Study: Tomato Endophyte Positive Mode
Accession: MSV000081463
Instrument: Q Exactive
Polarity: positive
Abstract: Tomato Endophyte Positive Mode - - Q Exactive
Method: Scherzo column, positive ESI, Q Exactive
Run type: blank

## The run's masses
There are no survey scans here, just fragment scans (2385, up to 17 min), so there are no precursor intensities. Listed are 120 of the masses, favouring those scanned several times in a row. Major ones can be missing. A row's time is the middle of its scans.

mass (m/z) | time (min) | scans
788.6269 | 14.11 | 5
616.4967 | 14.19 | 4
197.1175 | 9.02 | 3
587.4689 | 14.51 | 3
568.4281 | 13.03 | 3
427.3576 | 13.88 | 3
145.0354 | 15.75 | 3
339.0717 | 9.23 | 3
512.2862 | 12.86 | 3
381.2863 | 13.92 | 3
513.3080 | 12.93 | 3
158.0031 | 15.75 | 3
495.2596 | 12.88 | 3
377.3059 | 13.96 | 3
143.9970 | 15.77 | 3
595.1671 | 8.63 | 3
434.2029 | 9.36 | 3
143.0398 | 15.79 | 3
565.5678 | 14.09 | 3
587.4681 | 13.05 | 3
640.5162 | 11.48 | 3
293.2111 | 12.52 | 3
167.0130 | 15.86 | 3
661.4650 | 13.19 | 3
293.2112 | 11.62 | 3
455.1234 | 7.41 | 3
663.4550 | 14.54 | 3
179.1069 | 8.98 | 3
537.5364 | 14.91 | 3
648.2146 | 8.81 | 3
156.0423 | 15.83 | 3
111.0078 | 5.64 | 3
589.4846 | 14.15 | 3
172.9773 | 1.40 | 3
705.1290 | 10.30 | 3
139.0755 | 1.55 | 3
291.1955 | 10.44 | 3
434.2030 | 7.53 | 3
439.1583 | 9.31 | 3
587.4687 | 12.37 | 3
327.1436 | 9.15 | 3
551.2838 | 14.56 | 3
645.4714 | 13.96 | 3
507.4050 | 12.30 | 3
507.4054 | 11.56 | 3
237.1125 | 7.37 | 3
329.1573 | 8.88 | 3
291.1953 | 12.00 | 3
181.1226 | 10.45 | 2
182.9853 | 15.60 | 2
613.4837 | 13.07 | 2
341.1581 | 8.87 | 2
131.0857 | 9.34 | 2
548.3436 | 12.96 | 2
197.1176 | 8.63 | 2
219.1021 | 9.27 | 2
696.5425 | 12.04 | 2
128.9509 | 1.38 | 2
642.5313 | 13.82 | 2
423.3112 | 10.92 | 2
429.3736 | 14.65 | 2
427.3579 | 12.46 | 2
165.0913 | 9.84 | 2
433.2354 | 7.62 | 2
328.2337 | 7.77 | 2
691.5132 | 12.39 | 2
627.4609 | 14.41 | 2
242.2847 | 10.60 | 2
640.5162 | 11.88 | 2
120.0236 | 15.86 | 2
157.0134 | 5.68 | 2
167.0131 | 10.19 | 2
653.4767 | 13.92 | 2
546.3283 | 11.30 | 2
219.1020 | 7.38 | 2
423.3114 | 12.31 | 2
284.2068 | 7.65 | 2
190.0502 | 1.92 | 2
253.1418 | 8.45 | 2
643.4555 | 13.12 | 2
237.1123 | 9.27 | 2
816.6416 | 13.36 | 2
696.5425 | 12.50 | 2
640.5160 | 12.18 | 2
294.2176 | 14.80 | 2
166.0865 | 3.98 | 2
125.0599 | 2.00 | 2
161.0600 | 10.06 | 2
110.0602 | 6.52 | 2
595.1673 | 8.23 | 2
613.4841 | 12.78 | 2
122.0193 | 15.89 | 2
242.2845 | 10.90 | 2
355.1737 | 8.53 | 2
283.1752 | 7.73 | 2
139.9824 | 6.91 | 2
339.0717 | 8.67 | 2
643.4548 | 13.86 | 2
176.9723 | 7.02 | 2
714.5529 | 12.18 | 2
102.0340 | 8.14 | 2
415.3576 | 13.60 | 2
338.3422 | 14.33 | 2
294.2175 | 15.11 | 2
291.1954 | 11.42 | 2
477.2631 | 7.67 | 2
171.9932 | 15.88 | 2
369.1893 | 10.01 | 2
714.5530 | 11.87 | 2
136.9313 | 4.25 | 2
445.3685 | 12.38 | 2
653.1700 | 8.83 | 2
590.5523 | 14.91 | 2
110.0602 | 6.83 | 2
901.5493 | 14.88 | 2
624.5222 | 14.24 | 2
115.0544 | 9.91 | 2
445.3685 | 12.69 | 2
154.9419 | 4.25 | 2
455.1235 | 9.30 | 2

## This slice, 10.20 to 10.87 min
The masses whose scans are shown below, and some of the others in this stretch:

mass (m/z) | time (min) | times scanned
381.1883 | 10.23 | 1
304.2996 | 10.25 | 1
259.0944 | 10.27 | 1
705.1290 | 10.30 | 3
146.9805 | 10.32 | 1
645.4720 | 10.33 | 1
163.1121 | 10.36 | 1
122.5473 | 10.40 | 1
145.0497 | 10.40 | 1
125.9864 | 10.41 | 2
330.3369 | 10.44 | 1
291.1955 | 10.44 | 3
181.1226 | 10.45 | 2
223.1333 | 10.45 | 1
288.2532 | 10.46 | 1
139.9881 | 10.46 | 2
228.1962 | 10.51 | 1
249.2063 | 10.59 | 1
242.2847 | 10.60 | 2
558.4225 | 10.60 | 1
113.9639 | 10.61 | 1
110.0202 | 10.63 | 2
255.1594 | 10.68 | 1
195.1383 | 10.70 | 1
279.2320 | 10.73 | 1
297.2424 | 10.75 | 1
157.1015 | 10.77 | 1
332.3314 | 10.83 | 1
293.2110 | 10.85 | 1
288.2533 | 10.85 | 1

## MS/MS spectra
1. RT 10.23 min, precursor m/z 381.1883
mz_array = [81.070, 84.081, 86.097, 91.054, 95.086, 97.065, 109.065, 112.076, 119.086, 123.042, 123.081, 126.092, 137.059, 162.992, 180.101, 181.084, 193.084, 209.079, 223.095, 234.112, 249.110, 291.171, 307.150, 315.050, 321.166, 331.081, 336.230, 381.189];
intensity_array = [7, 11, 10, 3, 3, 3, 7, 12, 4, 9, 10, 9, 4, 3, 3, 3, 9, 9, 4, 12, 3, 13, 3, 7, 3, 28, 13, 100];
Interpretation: Mass differences fit C2H4O2 to 321.166. Fragments with one fitting formula: 126.092 C7H12NO+, 123.081 C8H11O+, 119.086 C9H11+, 112.076 C6H10NO+, 109.065 C7H9O+, 97.065 C6H9O+, 95.086 C7H11+, 91.054 C7H7+, 86.097 C5H12N+, 84.081 C5H10N+, 81.070 C6H9+. Often a marker: 86.097 (leucine or isoleucine immonium), 84.081 (lysine or pipecolate immonium); isomers are possible. No confident formula. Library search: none.

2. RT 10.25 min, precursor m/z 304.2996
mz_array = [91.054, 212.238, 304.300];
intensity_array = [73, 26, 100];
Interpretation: Benzododecinium, CCCCCCCCCCCC[N+](C)(C)Cc1ccccc1 or a close isomer (C21H38N, [M]+). Estimated probability 0.97. Class: Benzene and substituted derivatives.
Fragment ions: 91.054 = C7H7+; 212.238 = C14H30N+ (loss of C7H8); 304.300 = C21H38N+ precursor

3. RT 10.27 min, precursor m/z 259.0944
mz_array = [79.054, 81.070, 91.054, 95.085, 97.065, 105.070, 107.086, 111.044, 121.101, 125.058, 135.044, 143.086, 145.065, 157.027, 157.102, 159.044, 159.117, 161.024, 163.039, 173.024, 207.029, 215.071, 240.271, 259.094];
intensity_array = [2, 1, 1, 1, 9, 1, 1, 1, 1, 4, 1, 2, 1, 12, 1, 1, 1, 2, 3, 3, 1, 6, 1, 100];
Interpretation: Tentative composition C13H16NaO4+. Estimated probability 0.71.
Fragment ions: 79.054 = C6H7+; 81.070 = C6H9+; 91.054 = C7H7+; 95.085 = C7H11+; 97.065 = C6H9O+; 105.070 = C8H9+; 107.086 = C8H11+; 111.044 = C6H7O2+; 121.101 = C9H13+; 125.058 = C5H10NaO2+; 135.044 = C8H7O2+; 143.086 = C11H11+; 145.065 = C10H9O+; 157.027 = C8H6NaO2+; 157.102 = C12H13+; 159.044 = C10H7O2+; 161.024 = C9H5O3+; 163.039 = C9H7O3+ (loss of C4H9NaO); 259.094 = C13H16NaO4+ precursor

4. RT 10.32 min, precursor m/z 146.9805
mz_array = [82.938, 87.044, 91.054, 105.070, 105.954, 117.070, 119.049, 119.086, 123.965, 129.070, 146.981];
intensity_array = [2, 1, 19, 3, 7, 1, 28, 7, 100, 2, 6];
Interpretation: No confident formula. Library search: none.

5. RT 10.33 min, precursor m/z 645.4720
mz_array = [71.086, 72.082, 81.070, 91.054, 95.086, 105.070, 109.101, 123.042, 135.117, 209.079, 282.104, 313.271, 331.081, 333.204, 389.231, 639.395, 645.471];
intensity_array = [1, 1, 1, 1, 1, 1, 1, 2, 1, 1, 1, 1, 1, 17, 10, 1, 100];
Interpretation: Tentative composition C37H66NaO7+. Estimated probability 0.56.
Fragment ions: 71.086 = C5H11+; 81.070 = C6H9+; 91.054 = C7H7+; 95.086 = C7H11+; 105.070 = C8H9+; 109.101 = C8H13+; 123.042 = C5H8NaO2+; 135.117 = C10H15+; 209.079 = C9H14NaO4+; 333.204 = C18H30NaO4+; 389.231 = C21H34NaO5+; 645.471 = C37H66NaO7+ precursor

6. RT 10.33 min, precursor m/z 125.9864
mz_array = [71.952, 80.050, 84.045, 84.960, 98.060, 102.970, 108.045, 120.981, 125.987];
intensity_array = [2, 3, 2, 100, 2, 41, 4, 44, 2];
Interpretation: Likely calcium adduct ion: CaC3H4NO2+. Estimated probability 0.65.

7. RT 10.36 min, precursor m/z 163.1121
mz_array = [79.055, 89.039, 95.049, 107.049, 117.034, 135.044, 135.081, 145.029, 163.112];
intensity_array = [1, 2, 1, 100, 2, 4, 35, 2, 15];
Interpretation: The ion is C11H15O+. Estimated probability 1.00.
Fragment ions: 107.049 = C7H7O+ (loss of C4H8); 135.081 = C9H11O+ (loss of C2H4); 163.112 = C11H15O+ precursor
Structure candidates for C11H16O2 [M+H-H2O]+, most likely first: 1-(4-ethoxyphenyl)propan-1-ol, CCOc1ccc(C(O)CC)cc1, p=0.18; other, p=0.82

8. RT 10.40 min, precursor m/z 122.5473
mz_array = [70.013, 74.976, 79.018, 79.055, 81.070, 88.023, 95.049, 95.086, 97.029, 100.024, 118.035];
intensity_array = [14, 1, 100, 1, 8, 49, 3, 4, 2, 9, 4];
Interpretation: No confident formula. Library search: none.

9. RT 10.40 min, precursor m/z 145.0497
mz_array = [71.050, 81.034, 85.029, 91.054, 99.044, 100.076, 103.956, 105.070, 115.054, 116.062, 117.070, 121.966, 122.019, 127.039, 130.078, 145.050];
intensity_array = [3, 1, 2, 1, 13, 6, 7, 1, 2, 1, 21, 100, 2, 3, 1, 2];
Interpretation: The ion is C6H9O4+. This scan alone may not settle the call. Some main peaks are unassigned, so the spectrum may be mixed.

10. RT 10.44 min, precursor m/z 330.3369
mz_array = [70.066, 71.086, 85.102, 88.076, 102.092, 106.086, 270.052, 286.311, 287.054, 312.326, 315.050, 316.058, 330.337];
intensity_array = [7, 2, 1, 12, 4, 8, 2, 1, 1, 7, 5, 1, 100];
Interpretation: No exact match. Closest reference: 2,2'-(Tetradecylimino)diethanol, CCCCCCCCCCCCCCN(CCO)CCO ([M+H]+ 302.3054), shifted by +28.0313 (+C2H4). Ion C20H44NO2+, neutral C20H43NO2. Treat the relationship as a lead only.
Fragment ions: 70.066 = C4H8N+; 71.086 = C5H11+; 85.102 = C6H13+; 88.076 = C4H10NO+; 102.092 = C5H12NO+; 106.086 = C4H12NO2+; 286.311 = C18H40NO+ (loss of C2H4O); 312.326 = C20H42NO+ (loss of H2O); 330.337 = C20H44NO2+ precursor

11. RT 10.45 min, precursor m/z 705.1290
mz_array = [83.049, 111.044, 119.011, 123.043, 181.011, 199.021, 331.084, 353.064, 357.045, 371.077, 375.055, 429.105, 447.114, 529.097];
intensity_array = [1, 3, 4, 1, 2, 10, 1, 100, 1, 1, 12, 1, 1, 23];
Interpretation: Ion C29H30NaO19+, likely [M+Na]+ of C29H30O19; structure open. Estimated probability 0.96.
Fragment ions: 119.011 = C5H4NaO2+; 199.021 = C6H8NaO6+; 353.064 = C17H14NaO7+; 529.097 = C23H22NaO13+

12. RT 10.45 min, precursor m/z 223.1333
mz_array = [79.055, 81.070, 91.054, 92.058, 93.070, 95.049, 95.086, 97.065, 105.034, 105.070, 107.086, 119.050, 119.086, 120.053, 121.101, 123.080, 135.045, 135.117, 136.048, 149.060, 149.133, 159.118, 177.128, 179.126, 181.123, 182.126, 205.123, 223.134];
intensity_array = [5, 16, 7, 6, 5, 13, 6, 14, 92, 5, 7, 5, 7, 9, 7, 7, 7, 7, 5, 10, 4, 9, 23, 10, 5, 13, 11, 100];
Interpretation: The ion is C13H19O3+. Estimated probability 1.00.
Fragment ions: 79.055 = C6H7+; 81.070 = C6H9+; 91.054 = C7H7+; 93.070 = C7H9+; 95.049 = C6H7O+; 95.086 = C7H11+; 97.065 = C6H9O+; 105.034 = C7H5O+; 105.070 = C8H9+; 107.086 = C8H11+; 119.050 = C8H7O+; 119.086 = C9H11+; 121.101 = C9H13+; 123.080 = C8H11O+; 135.045 = C8H7O2+ (loss of C5H12O); 135.117 = C10H15+ (loss of C3H4O3); 149.060 = C9H9O2+ (loss of C4H10O); 149.133 = C11H17+ (loss of C2H2O3); 159.118 = C12H15+ (loss of CH2O2 + H2O); 177.128 = C12H17O+ (loss of CH2O2); 181.123 = C11H17O2+ (loss of C2H2O); 205.123 = C13H17O2+ (loss of H2O); 223.134 = C13H19O3+ precursor

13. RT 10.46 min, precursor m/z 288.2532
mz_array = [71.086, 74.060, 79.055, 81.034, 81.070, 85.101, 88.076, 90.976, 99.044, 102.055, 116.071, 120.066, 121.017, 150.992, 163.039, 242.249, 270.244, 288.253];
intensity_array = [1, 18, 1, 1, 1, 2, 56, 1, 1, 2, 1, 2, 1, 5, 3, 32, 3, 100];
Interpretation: Ion C16H34NO3+, likely [M+H]+ of C16H33NO3; structure open. Estimated probability 0.94.
Fragment ions: 74.060 = C3H8NO+; 88.076 = C4H10NO+; 242.249 = C15H32NO+ (loss of CH2O2); 270.244 = C16H32NO2+ (loss of H2O); 288.253 = C16H34NO3+ precursor
Structure candidates for C16H33NO3 [M+H]+, most likely first: 2-[dodecyl(2-hydroxyethyl)amino]acetic acid, CCCCCCCCCCCCN(CCO)CC(=O)O, p=0.25; other, p=0.75

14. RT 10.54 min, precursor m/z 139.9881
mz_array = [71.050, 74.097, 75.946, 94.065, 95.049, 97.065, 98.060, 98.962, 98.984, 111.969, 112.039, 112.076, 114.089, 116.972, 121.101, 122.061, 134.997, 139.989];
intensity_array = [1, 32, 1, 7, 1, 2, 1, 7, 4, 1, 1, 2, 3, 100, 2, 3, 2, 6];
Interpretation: Likely inorganic or metal-containing ion. Estimated probability 0.80.

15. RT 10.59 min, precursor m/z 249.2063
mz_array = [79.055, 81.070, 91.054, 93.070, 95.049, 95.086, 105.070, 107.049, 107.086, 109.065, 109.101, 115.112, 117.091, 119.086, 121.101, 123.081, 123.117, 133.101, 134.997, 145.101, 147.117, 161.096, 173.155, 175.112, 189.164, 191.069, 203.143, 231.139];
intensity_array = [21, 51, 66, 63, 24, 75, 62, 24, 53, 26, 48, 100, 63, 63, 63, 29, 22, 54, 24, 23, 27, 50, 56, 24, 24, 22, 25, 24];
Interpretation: Tentative composition C13H29O4+. This spectrum alone may not be enough to confirm it. Estimated probability 0.64.
Fragment ions: 79.055 = C6H7+; 81.070 = C6H9+; 91.054 = C7H7+; 93.070 = C7H9+; 95.049 = C6H7O+; 95.086 = C7H11+; 105.070 = C8H9+; 107.086 = C8H11+; 109.065 = C7H9O+; 109.101 = C8H13+; 115.112 = C7H15O+; 117.091 = C6H13O2+; 119.086 = C9H11+; 121.101 = C9H13+; 123.081 = C8H11O+; 123.117 = C9H15+; 133.101 = C10H13+; 147.117 = C11H15+; 173.155 = C10H21O2+ (loss of C3H8O2)

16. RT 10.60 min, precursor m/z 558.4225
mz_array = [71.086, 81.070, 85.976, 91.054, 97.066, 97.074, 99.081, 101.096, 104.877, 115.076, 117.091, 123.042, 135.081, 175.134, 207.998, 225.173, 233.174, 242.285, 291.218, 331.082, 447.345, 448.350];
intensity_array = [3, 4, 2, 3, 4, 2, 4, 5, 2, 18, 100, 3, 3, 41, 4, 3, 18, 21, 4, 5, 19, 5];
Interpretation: The ion is C27H60NO10+. Estimated probability 1.00.
Fragment ions: 81.070 = C6H9+; 97.066 = C6H9O+; 99.081 = C6H11O+; 101.096 = C6H13O+; 115.076 = C6H11O2+; 117.091 = C6H13O2+; 175.134 = C9H19O3+; 233.174 = C12H25O4+; 242.285 = C16H36N+; 291.218 = C15H31O5+

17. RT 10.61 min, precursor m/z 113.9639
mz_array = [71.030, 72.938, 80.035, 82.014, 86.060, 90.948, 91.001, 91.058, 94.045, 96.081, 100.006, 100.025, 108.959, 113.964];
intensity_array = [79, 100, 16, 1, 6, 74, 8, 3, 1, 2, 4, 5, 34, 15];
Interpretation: Likely iron adduct ion: FeC2H4NO+. Estimated probability 0.97.

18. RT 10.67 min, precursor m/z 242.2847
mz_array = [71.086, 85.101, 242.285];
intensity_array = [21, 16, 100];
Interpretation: The ion is C16H36N+. Estimated probability 1.00. Class: Organonitrogen compounds.
Fragment ions: 71.086 = C5H11+; 85.101 = C6H13+; 242.285 = C16H36N+ precursor

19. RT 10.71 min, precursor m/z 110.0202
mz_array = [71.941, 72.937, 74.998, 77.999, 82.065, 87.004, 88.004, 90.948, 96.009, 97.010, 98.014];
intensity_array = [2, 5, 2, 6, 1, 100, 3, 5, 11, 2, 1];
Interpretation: Likely inorganic or metal-containing ion. Estimated probability 0.92.

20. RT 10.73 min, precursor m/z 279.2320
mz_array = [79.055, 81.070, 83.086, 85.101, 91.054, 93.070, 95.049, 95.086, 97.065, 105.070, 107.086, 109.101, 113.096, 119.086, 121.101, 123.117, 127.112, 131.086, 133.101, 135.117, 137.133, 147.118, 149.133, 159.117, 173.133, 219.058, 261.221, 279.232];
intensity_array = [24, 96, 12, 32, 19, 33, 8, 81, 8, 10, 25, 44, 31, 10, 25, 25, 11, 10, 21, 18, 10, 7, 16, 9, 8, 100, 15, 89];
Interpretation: The ion is C18H31O2+. Estimated probability 1.00.
Fragment ions: 79.055 = C6H7+; 81.070 = C6H9+; 83.086 = C6H11+; 85.101 = C6H13+; 91.054 = C7H7+; 93.070 = C7H9+; 95.049 = C6H7O+; 95.086 = C7H11+; 97.065 = C6H9O+; 105.070 = C8H9+; 107.086 = C8H11+; 109.101 = C8H13+; 113.096 = C7H13O+; 119.086 = C9H11+; 121.101 = C9H13+; 123.117 = C9H15+; 127.112 = C8H15O+; 131.086 = C10H11+; 133.101 = C10H13+; 135.117 = C10H15+; 137.133 = C10H17+; 147.118 = C11H15+; 149.133 = C11H17+; 261.221 = C18H29O+ (loss of H2O); 279.232 = C18H31O2+ precursor

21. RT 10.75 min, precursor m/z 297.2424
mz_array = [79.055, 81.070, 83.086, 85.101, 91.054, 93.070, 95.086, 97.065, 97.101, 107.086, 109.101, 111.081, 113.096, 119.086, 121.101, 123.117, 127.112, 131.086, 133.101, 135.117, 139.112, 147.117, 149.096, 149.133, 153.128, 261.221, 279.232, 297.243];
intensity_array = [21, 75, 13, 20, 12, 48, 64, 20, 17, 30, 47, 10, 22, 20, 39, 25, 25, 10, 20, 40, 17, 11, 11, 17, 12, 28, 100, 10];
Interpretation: Tentatively the lipid FA 18:2;O (C18H32O3, [M+H]+). Estimated probability 0.53.
Fragment ions: 79.055 = C6H7+; 81.070 = C6H9+; 83.086 = C6H11+; 85.101 = C6H13+; 91.054 = C7H7+; 93.070 = C7H9+; 95.086 = C7H11+; 97.065 = C6H9O+; 97.101 = C7H13+; 107.086 = C8H11+; 109.101 = C8H13+; 111.081 = C7H11O+; 113.096 = C7H13O+; 119.086 = C9H11+; 121.101 = C9H13+; 123.117 = C9H15+; 127.112 = C8H15O+; 131.086 = C10H11+; 133.101 = C10H13+; 135.117 = C10H15+; 139.112 = C9H15O+; 147.117 = C11H15+; 149.096 = C10H13O+; 149.133 = C11H17+; 153.128 = C10H17O+; 261.221 = C18H29O+ (loss of 2 H2O); 279.232 = C18H31O2+ (loss of H2O); 297.243 = C18H33O3+ precursor

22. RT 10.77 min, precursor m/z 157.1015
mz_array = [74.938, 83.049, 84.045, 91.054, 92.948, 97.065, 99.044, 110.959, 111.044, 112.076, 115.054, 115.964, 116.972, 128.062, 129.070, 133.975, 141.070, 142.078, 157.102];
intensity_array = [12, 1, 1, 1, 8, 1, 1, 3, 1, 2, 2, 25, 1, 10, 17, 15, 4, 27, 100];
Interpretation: Tentative composition C12H13+.

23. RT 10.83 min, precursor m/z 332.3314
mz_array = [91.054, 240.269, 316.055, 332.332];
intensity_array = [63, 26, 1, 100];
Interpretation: Tentatively Benzyl-dimethyl-tetradecylammonium, CCCCCCCCCCCCCC[N+](C)(C)Cc1ccccc1 or a related isomer (C23H42N, [M]+). Estimated probability 0.63. Class: Benzene and substituted derivatives.
Fragment ions: 91.054 = C7H7+; 240.269 = C16H34N+ (loss of C7H8); 332.332 = C23H42N+ precursor

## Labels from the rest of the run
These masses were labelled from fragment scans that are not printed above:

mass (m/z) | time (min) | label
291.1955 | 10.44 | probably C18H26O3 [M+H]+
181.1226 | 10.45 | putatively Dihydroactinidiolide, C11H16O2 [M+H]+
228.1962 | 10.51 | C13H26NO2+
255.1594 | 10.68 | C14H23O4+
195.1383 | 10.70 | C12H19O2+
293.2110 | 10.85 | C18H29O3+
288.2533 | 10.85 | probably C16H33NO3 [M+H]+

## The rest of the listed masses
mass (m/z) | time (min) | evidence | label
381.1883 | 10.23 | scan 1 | unassigned
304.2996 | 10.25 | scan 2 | Benzododecinium or an isomer, C21H38N [M]+, usually a lab contaminant
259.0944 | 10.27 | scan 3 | tentatively C13H16NaO4+
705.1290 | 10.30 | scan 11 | probably C29H30O19 [M+Na]+
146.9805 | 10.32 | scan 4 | unassigned
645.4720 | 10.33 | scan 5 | tentatively C37H66NaO7+
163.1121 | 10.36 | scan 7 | C11H15O+
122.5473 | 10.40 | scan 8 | unassigned
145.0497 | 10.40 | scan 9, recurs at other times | probably C6H9O4+ (the spectrum may be mixed) (perhaps background, or a peak's tail)
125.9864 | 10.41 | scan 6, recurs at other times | probably a calcium adduct ion (perhaps background, or a peak's tail)
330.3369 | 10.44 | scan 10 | probably C20H43NO2 [M+H]+
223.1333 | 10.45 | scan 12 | C13H19O3+
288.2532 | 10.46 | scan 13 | probably C16H33NO3 [M+H]+
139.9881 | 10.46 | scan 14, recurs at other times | probably an inorganic or metal-containing ion (perhaps background, or a peak's tail)
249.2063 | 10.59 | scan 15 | tentatively C13H29O4+
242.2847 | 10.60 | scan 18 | C16H36N+
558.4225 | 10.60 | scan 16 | C27H60NO10+
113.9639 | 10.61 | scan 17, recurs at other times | probably an iron adduct ion (perhaps background, or a peak's tail)
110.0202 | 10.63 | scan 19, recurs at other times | probably an inorganic or metal-containing ion (perhaps background, or a peak's tail)
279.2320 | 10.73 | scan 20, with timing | probably [M+H-H2O]+ of the molecule that gives 297.2424 (tentatively FA 18:2;O)
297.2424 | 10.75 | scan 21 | tentatively FA 18:2;O, C18H32O3 [M+H]+
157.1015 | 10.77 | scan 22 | tentatively C12H13+
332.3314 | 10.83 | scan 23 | tentatively Benzyl-dimethyl-tetradecylammonium or an isomer, C23H42N [M]+, usually a lab contaminant

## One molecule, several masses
- At 10.75 min, 2 masses probably come from one molecule, tentatively FA 18:2;O (C18H32O3): 297.2424 [M+H]+ and 279.2320 [M+H-H2O]+.